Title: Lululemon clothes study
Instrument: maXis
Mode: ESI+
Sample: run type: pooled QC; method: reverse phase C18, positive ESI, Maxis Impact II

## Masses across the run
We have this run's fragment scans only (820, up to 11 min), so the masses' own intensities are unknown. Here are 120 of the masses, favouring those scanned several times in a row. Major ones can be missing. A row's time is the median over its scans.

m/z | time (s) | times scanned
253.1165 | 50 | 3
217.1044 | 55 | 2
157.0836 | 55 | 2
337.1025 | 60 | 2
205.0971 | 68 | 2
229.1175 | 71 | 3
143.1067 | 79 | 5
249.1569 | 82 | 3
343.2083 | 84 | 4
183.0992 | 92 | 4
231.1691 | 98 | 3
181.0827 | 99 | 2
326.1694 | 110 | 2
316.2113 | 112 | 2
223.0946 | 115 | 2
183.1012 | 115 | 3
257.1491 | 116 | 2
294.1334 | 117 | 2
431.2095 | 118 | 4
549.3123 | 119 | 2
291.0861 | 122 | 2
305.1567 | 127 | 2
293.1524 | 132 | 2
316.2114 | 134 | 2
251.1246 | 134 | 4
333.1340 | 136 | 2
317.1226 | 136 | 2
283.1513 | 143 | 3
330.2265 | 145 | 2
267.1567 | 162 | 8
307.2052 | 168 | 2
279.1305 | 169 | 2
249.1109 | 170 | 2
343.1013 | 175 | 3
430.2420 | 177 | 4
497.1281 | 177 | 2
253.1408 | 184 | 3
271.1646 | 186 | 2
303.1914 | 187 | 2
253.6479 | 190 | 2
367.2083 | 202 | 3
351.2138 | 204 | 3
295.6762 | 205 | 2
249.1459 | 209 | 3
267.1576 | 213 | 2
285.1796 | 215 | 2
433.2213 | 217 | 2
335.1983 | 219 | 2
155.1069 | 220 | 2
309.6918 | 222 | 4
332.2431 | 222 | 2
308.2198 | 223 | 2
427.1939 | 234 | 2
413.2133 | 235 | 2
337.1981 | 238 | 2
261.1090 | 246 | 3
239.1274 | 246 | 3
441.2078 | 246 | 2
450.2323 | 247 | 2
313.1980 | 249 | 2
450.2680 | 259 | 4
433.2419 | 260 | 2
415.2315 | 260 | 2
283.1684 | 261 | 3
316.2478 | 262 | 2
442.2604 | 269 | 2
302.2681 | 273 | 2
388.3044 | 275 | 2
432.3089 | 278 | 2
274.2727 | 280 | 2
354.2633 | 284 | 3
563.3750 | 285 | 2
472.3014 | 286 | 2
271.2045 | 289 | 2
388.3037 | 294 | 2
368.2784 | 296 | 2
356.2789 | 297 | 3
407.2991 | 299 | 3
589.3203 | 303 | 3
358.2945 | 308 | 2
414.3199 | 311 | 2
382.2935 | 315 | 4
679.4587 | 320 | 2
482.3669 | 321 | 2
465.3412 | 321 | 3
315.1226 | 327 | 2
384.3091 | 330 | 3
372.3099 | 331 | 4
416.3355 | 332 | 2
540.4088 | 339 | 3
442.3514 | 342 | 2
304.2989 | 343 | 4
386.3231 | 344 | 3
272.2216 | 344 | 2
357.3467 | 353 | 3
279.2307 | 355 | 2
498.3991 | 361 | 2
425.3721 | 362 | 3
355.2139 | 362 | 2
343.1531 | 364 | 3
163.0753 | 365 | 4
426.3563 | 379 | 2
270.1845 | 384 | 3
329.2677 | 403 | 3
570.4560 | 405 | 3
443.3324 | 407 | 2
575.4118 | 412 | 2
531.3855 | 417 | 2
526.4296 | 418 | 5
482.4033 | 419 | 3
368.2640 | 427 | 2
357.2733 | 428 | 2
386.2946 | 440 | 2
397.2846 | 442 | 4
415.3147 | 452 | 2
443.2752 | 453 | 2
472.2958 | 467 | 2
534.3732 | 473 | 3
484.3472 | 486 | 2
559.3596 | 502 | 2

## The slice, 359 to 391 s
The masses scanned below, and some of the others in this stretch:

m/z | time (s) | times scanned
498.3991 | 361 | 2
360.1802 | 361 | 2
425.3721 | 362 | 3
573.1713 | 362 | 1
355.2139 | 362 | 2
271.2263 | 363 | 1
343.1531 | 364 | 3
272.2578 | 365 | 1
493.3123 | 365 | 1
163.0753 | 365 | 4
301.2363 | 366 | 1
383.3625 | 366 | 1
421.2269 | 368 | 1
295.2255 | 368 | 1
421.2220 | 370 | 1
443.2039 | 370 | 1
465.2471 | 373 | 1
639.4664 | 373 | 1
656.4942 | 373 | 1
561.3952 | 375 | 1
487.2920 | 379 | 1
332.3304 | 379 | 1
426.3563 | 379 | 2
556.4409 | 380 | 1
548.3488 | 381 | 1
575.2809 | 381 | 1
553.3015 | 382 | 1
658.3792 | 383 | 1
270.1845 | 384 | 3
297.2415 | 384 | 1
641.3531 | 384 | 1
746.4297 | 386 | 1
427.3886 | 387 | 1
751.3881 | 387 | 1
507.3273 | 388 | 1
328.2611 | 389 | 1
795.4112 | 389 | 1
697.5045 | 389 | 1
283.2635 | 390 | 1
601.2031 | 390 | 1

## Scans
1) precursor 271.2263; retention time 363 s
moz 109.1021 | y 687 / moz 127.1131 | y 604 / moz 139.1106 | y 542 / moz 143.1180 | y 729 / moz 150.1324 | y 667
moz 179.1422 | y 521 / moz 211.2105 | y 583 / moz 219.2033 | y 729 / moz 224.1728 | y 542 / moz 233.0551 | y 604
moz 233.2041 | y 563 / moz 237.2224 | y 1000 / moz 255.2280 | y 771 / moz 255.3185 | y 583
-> Fragments with one fitting formula: 109.1021 C8H13+. No confident formula. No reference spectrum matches.

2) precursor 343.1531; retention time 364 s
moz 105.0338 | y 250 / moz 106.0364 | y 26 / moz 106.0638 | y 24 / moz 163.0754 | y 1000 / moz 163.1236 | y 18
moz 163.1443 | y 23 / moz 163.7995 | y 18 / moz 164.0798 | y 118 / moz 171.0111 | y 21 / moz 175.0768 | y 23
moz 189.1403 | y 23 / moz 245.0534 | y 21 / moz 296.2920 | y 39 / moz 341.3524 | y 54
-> [M+H]+ of C20H22O5; best candidate, uncertain: Di(propylene glycol) dibenzoate, CC(COCC(C)OC(=O)c1ccccc1)OC(=O)c1ccccc1. A better scan would help confirm this. (p = 0.67).
Chance of each structure for C20H22O5 [M+H]+:
- Di(propylene glycol) dibenzoate, CC(COCC(C)OC(=O)c1ccccc1)OC(=O)c1ccccc1 67%
- 3-(3-benzoyloxypropoxy)propyl benzoate, O=C(OCCCOCCCOC(=O)c1ccccc1)c1ccccc1 8%
- 2-(2-benzoyloxypropoxy)propyl benzoate, CC(COC(=O)c1ccccc1)OCC(C)OC(=O)c1ccccc1 8%
- something else 17%
Peaks:
- 105.0338 = C7H5O+
- 163.0754 = C10H11O2+

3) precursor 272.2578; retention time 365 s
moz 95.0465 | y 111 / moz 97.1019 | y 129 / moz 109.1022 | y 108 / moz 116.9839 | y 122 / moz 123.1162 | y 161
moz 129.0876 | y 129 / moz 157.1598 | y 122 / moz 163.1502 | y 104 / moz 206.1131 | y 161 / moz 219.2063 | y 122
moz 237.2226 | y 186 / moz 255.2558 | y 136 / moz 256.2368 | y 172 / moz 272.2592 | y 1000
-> Ion formula C16H34NO2+; adduct and structure open.

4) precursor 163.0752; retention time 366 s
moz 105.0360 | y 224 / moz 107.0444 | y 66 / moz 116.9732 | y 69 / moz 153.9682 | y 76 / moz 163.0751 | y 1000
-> Ion formula probably C10H11O2+. May be an in-source fragment.

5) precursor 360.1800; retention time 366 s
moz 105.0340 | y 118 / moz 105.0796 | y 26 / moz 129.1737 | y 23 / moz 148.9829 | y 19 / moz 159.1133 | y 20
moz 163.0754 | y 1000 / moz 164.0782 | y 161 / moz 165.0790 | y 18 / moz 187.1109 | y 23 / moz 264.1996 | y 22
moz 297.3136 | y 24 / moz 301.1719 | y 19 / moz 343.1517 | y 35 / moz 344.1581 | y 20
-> Appears at about the same time as scan 2, and together they fit one molecule, C20H22O5, as [M+H]+ there and [M+NH4]+ here. [M+NH4]+ of C20H22O5; best candidate, uncertain: Di(propylene glycol) dibenzoate, CC(COCC(C)OC(=O)c1ccccc1)OC(=O)c1ccccc1. (p = 0.61). Likely class: Benzene and substituted derivatives.
Chance of each structure for C20H22O5 [M+NH4]+:
- Di(propylene glycol) dibenzoate, CC(COCC(C)OC(=O)c1ccccc1)OC(=O)c1ccccc1 61%
- 2-(2-benzoyloxypropoxy)propyl benzoate, CC(COC(=O)c1ccccc1)OCC(C)OC(=O)c1ccccc1 14%
- 2-(1-benzoyloxypropan-2-yloxy)propyl benzoate, CC(COC(=O)c1ccccc1)OC(C)COC(=O)c1ccccc1 6%
- 3-(3-benzoyloxypropoxy)propyl benzoate, O=C(OCCCOCCCOC(=O)c1ccccc1)c1ccccc1 4%
- something else 15%
Peaks:
- 105.0340 = C7H5O+
- 163.0754 = C10H11O2+

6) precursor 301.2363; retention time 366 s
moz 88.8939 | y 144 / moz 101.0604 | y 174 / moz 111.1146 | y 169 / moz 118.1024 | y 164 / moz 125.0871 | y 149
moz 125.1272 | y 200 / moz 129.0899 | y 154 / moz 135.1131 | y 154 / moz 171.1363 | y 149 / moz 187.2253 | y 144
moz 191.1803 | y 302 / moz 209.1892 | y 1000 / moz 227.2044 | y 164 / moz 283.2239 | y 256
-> Tentatively the lipid MG 14:1 (C17H32O4, [M+H]+). Much of the strong signal is not assigned to this ion.

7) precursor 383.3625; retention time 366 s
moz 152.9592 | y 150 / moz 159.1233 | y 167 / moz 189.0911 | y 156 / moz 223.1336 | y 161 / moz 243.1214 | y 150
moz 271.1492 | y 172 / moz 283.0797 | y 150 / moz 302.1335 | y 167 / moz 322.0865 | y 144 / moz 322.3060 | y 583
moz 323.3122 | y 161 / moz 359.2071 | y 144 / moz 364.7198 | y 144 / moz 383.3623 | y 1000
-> Ion formula probably C23H47N2O2+. A better scan would help confirm this. Much of the strong signal is not assigned to this ion.

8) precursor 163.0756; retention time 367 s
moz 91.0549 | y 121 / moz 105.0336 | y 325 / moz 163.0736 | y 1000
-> Ion formula probably C10H11O2+. (p = 0.62).
Chance of each structure for C10H10O2 [M+H]+:
- Allyl benzoate, C=CCOC(=O)c1ccccc1 14%
- something else 86%
Peaks:
- 91.0549 = C7H7+ loss of C3H4O2
- 105.0336 = C7H5O+ loss of C3H6O
- 163.0736 = precursor

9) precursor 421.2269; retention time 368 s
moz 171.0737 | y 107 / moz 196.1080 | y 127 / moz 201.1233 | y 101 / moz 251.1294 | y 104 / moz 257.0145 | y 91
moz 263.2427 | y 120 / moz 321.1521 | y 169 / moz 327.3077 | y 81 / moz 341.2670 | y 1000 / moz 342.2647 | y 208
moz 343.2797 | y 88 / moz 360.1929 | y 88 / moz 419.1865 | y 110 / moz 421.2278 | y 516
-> Ion C18H38NaO7S+, likely [M+Na]+ of C18H38O7S; structure open. A better scan would help confirm this. (p = 0.75).
Chance of each structure for C18H38O7S [M+Na]+:
- 2-[2-(2-dodecoxyethoxy)ethoxy]ethyl hydrogen sulfate, CCCCCCCCCCCCOCCOCCOCCOS(=O)(=O)O 33%
- something else 67%
Peaks:
- 251.1294 = C11H23O4S+
- 341.2670 = C18H38NaO4+ loss of SO3
- 421.2278 = precursor

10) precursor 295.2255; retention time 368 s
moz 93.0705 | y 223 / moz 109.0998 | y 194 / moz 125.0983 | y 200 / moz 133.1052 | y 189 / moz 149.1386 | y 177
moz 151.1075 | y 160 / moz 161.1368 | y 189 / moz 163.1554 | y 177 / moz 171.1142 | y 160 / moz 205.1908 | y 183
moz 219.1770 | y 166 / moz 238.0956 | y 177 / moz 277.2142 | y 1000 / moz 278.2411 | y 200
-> Ion formula C18H31O3+; adduct and structure open. Much of the strong signal is not assigned to this ion.

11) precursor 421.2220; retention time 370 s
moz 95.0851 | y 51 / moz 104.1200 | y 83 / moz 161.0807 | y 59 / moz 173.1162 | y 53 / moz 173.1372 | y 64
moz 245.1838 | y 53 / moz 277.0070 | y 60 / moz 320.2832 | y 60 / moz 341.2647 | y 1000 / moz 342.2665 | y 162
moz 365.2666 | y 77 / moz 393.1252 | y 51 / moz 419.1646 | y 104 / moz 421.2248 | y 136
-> Ion C18H38NaO7S+, likely [M+Na]+ of C18H38O7S; structure open. (p = 0.88). Likely class: Organic sulfuric acids and derivatives. A better scan would help confirm this.
Chance of each structure for C18H38O7S [M+Na]+:
- 2-[2-(2-dodecoxyethoxy)ethoxy]ethyl hydrogen sulfate, CCCCCCCCCCCCOCCOCCOCCOS(=O)(=O)O 37%
- something else 63%
Peaks:
- 95.0851 = C7H11+
- 161.0807 = C7H13O4+
- 173.1162 = C9H17O3+
- 173.1372 = C10H21S+
- 341.2647 = C18H38NaO4+ loss of SO3
- 421.2248 = precursor

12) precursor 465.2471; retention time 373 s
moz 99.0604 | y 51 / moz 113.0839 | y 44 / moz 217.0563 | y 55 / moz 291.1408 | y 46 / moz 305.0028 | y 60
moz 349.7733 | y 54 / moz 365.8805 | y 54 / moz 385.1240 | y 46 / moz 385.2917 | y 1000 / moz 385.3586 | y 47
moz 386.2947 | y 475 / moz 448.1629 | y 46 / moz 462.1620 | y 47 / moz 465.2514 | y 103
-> Tentatively CCCCCCCCCCCCOCCOCCOCCOCCOS(=O)(=O)O or a related isomer (C20H42O8S, [M+Na]+). This ion alone may not settle the call. (p = 0.66).
Peaks:
- 291.1408 = C11H24NaO7+
- 385.2917 = C20H42NaO5+ loss of SO3
- 465.2514 = precursor

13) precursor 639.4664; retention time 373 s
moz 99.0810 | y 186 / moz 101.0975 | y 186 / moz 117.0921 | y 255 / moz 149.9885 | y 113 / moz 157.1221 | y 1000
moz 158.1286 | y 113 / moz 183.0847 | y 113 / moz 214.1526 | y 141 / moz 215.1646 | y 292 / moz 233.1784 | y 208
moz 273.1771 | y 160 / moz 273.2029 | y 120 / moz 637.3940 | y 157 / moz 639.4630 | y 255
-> Ion formula probably C33H67O11+. (p = 0.58).
Chance of each structure:
- PPG (11), CC(O)COC(C)COC(C)COC(C)COC(C)COC(C)COC(C)COC(C)COC(C)COC(C)COC(C)CO as [M+H-H2O]+ 14%
- CCC(C)(C)C(=O)OCC(C)OCC(C)OCC(C)OCC(C)OCC(C)OCC(C)OCC(C)OCC(C)OCC(C)O as [M+H]+ 4%
- something else 82%
Peaks:
- 99.0810 = C6H11O+
- 101.0975 = C6H13O+
- 117.0921 = C6H13O2+
- 157.1221 = C9H17O2+
- 183.0847 = C6H15O6+
- 215.1646 = C12H23O3+
- 639.4630 = precursor

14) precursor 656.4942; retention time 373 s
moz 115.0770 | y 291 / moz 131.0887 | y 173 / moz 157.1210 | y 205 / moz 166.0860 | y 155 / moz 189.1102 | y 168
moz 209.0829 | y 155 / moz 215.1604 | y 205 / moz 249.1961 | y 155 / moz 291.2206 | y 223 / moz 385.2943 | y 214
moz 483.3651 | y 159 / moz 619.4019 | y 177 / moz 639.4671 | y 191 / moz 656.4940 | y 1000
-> Ion formula C33H70NO11+; adduct and structure open. A better scan would help confirm this.

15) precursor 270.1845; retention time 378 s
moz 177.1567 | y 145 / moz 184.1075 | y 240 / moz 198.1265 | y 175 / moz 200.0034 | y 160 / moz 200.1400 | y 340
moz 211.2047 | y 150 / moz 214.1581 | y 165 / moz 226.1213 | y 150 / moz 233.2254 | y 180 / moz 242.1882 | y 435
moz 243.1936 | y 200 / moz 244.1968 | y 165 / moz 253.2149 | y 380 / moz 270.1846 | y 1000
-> Ion formula probably C18H24NO+. Much of the strong signal is not assigned to this ion.

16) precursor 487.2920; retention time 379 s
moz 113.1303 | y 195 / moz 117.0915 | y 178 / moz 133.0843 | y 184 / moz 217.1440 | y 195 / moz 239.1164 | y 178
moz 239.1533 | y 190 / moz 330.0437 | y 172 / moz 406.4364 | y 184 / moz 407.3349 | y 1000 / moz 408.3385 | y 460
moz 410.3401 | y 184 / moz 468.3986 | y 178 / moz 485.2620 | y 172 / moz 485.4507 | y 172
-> Ion formula C22H47O9S+; adduct and structure open. A better scan would help confirm this. Much of the strong signal is not assigned to this ion.

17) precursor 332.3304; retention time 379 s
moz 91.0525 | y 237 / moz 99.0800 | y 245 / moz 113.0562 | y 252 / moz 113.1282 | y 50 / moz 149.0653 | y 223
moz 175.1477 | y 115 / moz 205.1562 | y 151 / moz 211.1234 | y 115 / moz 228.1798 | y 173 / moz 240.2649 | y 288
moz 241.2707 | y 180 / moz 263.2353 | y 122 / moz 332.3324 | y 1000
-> Ion formula probably C23H42N+.

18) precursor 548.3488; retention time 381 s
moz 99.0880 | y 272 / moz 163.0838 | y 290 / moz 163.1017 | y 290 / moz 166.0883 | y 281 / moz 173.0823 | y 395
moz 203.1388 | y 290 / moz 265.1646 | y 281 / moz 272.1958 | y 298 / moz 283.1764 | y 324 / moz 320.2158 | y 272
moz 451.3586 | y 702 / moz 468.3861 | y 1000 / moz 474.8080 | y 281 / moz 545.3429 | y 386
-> Ion formula probably C24H54NO10S+. A better scan would help confirm this. (p = 0.81).
Peaks:
- 166.0883 = C6H16NO2S+
- 173.0823 = C8H13O4+
- 283.1764 = C12H27O7+
- 451.3586 = C24H51O7+ loss of H3NO3S

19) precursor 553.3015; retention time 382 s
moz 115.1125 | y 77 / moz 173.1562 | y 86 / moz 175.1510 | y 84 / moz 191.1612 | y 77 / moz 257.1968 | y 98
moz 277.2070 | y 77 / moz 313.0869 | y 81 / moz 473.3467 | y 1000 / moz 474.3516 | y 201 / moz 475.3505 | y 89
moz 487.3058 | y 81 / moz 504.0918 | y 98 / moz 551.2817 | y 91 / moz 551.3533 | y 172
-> Ion C24H50NaO10S+, likely [M+Na]+ of C24H50O10S; structure open. A better scan would help confirm this. (p = 0.76).
Chance of each structure for C24H50O10S [M+Na]+:
- CCCCCCCCCCCCOCCOCCOCCOCCOCCOCCOS(=O)(=O)O 47%
- something else 53%
Peaks:
- 115.1125 = C7H15O+
- 175.1510 = C10H23S+
- 473.3467 = C24H50NaO7+ loss of SO3

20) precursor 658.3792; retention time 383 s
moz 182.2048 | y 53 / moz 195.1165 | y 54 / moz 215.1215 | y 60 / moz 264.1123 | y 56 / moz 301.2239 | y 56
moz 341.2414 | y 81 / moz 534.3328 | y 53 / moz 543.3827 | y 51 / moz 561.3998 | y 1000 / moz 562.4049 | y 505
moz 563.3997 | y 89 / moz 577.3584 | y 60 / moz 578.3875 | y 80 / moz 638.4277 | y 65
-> Ion formula probably C28H61NNaO12S+. This ion alone may not settle the call. (p = 0.79).
Peaks:
- 561.3998 = C28H58NaO9+ loss of H3NO3S
- 578.3875 = C27H57NNaO10+ loss of CH4O2S

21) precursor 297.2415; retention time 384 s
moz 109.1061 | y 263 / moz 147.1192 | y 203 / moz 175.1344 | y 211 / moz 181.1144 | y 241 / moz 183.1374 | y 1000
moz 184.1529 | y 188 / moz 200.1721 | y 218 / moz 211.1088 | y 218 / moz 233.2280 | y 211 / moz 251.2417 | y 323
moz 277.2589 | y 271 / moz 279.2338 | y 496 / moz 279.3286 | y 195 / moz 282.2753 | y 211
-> Ion formula probably C18H33O3+.

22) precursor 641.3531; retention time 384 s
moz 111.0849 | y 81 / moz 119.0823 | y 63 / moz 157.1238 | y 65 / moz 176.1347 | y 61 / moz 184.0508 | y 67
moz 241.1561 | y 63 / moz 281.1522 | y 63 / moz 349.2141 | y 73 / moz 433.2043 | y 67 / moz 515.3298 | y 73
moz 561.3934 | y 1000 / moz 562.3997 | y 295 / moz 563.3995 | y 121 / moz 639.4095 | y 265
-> Ion C28H58NaO12S+, likely [M+Na]+ of C28H58O12S; structure open. This ion alone may not settle the call. (p = 0.73).
Peaks:
- 157.1238 = C9H17O2+
- 515.3298 = C24H51O9S+
- 561.3934 = C28H58NaO9+ loss of SO3

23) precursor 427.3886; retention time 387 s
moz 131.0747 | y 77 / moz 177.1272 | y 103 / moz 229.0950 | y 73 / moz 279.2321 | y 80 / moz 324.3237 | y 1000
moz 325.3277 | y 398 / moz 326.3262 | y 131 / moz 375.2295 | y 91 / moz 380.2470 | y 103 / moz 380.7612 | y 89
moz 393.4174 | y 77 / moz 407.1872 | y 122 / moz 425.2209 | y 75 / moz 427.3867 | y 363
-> Ion formula probably C25H51N2O3+. (p = 0.58).
Chance of each structure for C25H50N2O3 [M+H]+:
- carboxymethyl-dimethyl-[3-(octadecanoylamino)propyl]azanium, CCCCCCCCCCCCCCCCCC(=O)NCCC[N+](C)(C)CC(=O)[O-] 38%
- CC(C)CCCCCCCCCCCCCCC(=O)NCCC[N+](C)(C)CC(=O)[O-] 5%
- something else 57%
Peaks:
- 177.1272 = C12H17O+
- 324.3237 = C21H42NO+
- 427.3867 = precursor

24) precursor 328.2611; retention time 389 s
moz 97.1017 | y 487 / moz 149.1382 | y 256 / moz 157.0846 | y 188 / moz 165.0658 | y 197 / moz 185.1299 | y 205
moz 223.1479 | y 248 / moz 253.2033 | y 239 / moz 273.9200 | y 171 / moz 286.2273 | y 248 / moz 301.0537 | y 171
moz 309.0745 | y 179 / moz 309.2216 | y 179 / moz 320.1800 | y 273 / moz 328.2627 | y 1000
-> Fragments with one fitting formula: 97.1017 C7H13+. No confident formula. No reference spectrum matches.

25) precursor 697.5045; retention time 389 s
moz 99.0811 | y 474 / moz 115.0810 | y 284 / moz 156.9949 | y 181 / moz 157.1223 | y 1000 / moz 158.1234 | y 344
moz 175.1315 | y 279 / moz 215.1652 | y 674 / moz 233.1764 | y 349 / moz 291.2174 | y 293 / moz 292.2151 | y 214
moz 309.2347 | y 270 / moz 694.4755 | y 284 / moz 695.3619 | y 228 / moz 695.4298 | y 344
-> Ion formula probably C36H73O12+. A better scan would help confirm this.

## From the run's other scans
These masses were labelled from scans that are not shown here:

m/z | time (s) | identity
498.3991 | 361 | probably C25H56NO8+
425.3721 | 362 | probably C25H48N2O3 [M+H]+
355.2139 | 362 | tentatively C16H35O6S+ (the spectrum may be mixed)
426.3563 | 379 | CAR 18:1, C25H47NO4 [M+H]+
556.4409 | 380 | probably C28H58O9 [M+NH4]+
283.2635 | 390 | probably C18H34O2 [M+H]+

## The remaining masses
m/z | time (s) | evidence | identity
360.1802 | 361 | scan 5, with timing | probably [M+NH4]+ of the molecule that gives 343.1531 (tentatively Di(propylene glycol) dibenzoate), usually a lab contaminant
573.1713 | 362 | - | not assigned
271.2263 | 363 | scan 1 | not assigned
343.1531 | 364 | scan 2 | tentatively Di(propylene glycol) dibenzoate, C20H22O5 [M+H]+, usually a lab contaminant
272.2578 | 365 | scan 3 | probably C16H34NO2+
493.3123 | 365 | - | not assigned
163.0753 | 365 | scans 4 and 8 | tentatively C10H11O2+
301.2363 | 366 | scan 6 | tentatively MG 14:1, C17H32O4 [M+H]+ (the spectrum may be mixed)
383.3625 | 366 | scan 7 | tentatively C23H47N2O2+ (the spectrum may be mixed)
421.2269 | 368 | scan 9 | probably C18H38O7S [M+Na]+
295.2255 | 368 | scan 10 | probably C18H31O3+ (the spectrum may be mixed)
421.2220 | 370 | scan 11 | probably C18H38O7S [M+Na]+
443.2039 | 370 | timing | probably [M+2Na-H]+ of the molecule that gives 421.2220 (C18H38O7S)
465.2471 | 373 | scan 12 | tentatively CCCCCCCCCCCCOCCOCCOCCOCCOS(=O)(=O)O or an isomer, C20H42O8S [M+Na]+, usually a lab contaminant
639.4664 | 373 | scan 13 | tentatively C33H67O11+
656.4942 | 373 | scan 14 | probably C33H70NO11+
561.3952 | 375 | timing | probably [M+Na]+ of the molecule that gives 556.4409 (C28H58O9)
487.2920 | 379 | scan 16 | probably C22H47O9S+ (the spectrum may be mixed)
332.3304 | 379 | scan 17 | tentatively C23H42N+
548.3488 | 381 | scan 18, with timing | probably [M+NH4]+ of the molecule that gives 553.3015 (C24H50O10S)
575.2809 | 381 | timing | probably [M+2Na-H]+ of the molecule that gives 553.3015 (C24H50O10S)
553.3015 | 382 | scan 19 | probably C24H50O10S [M+Na]+
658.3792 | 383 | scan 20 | tentatively C28H61NNaO12S+
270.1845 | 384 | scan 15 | tentatively C18H24NO+ (the spectrum may be mixed)
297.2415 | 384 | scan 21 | tentatively C18H33O3+
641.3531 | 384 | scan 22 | probably C28H58O12S [M+Na]+
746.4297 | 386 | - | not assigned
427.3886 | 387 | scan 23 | tentatively C25H51N2O3+
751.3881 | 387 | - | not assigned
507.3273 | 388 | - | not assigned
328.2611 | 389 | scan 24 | not assigned
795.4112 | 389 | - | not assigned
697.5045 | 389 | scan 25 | tentatively C36H73O12+
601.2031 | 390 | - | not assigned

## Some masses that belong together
- At 364 s, 2 masses probably come from one molecule, tentatively Di(propylene glycol) dibenzoate (C20H22O5), usually a lab contaminant: 343.1531 [M+H]+ and 360.1802 [M+NH4]+.
- At 370 s, 2 masses probably come from one molecule, C18H38O7S: 421.2220 [M+Na]+ and 443.2039 [M+2Na-H]+.
- At 380 s, 2 masses probably come from one molecule, C28H58O9: 556.4409 [M+NH4]+ and 561.3952 [M+Na]+.
- At 382 s, 3 masses probably come from one molecule, C24H50O10S: 553.3015 [M+Na]+, 548.3488 [M+NH4]+ and 575.2809 [M+2Na-H]+.